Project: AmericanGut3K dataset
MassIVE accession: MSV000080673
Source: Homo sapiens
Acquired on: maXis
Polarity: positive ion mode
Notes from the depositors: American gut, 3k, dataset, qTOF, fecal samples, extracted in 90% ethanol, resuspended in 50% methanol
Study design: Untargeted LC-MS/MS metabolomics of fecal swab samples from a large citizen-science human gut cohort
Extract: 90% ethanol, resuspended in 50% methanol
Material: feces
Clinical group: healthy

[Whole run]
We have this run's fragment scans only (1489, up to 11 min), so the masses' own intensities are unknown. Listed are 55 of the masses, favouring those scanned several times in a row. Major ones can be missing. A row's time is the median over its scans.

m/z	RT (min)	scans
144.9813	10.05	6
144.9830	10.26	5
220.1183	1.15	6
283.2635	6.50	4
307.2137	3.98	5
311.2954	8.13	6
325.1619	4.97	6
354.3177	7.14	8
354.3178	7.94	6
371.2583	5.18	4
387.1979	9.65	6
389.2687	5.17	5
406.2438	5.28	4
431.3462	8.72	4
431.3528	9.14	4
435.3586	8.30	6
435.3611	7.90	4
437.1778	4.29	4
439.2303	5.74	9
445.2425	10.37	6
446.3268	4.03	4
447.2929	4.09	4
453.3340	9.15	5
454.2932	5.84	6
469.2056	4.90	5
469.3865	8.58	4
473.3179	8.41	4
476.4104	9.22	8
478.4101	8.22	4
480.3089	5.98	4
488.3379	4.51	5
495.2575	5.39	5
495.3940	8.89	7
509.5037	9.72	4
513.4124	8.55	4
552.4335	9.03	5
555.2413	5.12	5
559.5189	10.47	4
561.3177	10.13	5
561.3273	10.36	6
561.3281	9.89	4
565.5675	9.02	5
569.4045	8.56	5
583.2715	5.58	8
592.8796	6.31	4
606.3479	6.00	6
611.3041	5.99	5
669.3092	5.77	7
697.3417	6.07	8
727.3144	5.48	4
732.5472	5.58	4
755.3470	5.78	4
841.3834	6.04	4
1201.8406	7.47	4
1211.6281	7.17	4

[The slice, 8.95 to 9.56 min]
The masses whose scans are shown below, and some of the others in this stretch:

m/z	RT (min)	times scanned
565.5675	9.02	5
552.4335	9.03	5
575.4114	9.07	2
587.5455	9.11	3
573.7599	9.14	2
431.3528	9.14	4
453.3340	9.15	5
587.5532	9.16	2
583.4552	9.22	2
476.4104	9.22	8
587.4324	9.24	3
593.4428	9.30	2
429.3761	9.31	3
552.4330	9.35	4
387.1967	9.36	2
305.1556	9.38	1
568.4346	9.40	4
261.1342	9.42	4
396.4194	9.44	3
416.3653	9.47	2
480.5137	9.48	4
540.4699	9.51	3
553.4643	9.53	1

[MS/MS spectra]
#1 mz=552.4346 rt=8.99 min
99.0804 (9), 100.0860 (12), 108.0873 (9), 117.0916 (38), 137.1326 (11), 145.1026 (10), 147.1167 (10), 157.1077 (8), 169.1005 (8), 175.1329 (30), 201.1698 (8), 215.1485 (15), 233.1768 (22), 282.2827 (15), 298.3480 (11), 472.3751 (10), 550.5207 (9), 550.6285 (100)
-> Low-mass fragments fit 169.1005 C13H13+, 157.1077 C6H13N4O+, 147.1167 C11H15+, 137.1326 C10H17+, 117.0916 C6H13O2+, 100.0860 C4H10N3+. No formula scored well. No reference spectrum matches.

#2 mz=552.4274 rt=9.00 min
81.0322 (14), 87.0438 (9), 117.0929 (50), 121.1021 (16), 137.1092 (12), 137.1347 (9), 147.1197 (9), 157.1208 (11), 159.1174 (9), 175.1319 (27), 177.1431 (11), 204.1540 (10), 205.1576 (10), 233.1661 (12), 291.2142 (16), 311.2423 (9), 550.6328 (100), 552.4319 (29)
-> Low-mass fragments fit 159.1174 C12H15+, 87.0438 C4H7O2+. No formula scored well. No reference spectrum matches.

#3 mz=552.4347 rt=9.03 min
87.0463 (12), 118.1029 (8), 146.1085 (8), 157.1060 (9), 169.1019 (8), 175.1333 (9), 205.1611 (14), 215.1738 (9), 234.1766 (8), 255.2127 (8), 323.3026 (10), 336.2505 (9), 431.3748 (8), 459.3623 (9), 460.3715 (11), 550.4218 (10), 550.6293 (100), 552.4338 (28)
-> Low-mass fragments fit 169.1019 C13H13+. No formula scored well. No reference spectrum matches.

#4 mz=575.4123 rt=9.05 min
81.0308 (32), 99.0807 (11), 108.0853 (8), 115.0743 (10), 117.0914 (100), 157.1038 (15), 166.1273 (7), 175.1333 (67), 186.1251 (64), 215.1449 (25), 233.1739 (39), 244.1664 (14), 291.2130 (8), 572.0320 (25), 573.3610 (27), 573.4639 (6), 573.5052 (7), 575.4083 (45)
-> Low-mass fragments fit 117.0914 C6H13O2+, 99.0807 C6H11O+. No formula scored well. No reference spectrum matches.

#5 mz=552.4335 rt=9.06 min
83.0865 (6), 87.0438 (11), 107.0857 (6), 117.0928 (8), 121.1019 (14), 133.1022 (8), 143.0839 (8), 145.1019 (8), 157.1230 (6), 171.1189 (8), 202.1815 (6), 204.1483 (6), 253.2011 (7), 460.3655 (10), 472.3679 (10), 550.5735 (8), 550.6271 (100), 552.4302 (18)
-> Low-mass fragments fit 157.1230 C9H17O2+, 121.1019 C9H13+, 107.0857 C8H11+, 87.0438 C4H7O2+. No formula scored well. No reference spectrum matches.

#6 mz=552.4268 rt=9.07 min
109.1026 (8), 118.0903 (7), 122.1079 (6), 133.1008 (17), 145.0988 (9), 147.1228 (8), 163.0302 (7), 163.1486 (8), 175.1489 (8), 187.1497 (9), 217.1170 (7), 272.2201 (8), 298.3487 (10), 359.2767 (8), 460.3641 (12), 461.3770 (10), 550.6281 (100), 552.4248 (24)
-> Ion formula probably C32H58NO6+.

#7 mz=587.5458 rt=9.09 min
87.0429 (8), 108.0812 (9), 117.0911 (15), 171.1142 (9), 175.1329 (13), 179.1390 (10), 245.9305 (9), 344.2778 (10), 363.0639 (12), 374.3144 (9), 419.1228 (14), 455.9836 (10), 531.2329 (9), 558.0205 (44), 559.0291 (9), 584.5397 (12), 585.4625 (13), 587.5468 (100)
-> Ion formula probably C36H72N2NaO2+. This ion alone may not settle the call.

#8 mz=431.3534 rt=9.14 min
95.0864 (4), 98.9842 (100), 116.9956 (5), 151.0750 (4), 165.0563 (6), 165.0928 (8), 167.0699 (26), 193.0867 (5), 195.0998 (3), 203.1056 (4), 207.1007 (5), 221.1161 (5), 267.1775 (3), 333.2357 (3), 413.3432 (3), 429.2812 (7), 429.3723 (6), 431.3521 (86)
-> Ion formula C28H47O3+; adduct and structure open. This scan alone may not settle the call.

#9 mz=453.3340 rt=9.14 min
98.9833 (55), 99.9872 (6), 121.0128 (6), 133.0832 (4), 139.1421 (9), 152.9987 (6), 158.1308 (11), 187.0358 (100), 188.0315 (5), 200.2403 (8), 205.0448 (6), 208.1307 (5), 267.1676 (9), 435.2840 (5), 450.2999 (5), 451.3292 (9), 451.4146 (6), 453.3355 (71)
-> Ion formula probably C30H45O3+. This scan alone may not settle the call. Much of the strong signal is not assigned to this ion.

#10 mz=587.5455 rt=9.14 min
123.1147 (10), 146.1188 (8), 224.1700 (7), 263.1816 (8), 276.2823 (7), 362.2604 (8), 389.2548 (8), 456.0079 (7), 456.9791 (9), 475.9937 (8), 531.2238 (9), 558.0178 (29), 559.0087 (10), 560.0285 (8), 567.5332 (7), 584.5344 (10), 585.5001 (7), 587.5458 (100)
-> Ion formula probably C36H72N2NaO2+. This ion alone may not settle the call.

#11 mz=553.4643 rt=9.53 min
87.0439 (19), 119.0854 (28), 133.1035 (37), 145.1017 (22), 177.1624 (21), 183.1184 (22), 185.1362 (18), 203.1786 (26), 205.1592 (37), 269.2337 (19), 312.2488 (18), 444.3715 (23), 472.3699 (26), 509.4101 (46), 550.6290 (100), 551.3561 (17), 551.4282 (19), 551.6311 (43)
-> Low-mass fragments fit 145.1017 C11H13+, 119.0854 C9H11+, 87.0439 C4H7O2+. No formula scored well. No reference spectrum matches.

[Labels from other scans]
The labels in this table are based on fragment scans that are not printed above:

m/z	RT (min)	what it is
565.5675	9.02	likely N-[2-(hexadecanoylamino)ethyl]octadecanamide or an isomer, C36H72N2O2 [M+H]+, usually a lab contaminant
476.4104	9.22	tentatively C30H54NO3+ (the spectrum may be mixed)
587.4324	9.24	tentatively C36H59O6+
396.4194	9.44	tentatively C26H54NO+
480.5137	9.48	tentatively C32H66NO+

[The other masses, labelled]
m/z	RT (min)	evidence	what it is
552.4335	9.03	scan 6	tentatively C32H58NO6+
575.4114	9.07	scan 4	unlabelled
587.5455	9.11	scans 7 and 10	tentatively C36H72N2NaO2+
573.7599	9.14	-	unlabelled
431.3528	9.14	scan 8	probably C28H47O3+
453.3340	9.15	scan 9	tentatively C30H45O3+ (the spectrum may be mixed)
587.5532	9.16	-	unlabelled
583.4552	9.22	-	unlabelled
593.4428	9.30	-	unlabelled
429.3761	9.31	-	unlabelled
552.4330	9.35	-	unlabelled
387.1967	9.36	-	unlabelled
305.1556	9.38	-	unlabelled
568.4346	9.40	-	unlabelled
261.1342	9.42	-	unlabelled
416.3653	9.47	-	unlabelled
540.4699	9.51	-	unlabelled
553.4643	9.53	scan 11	unlabelled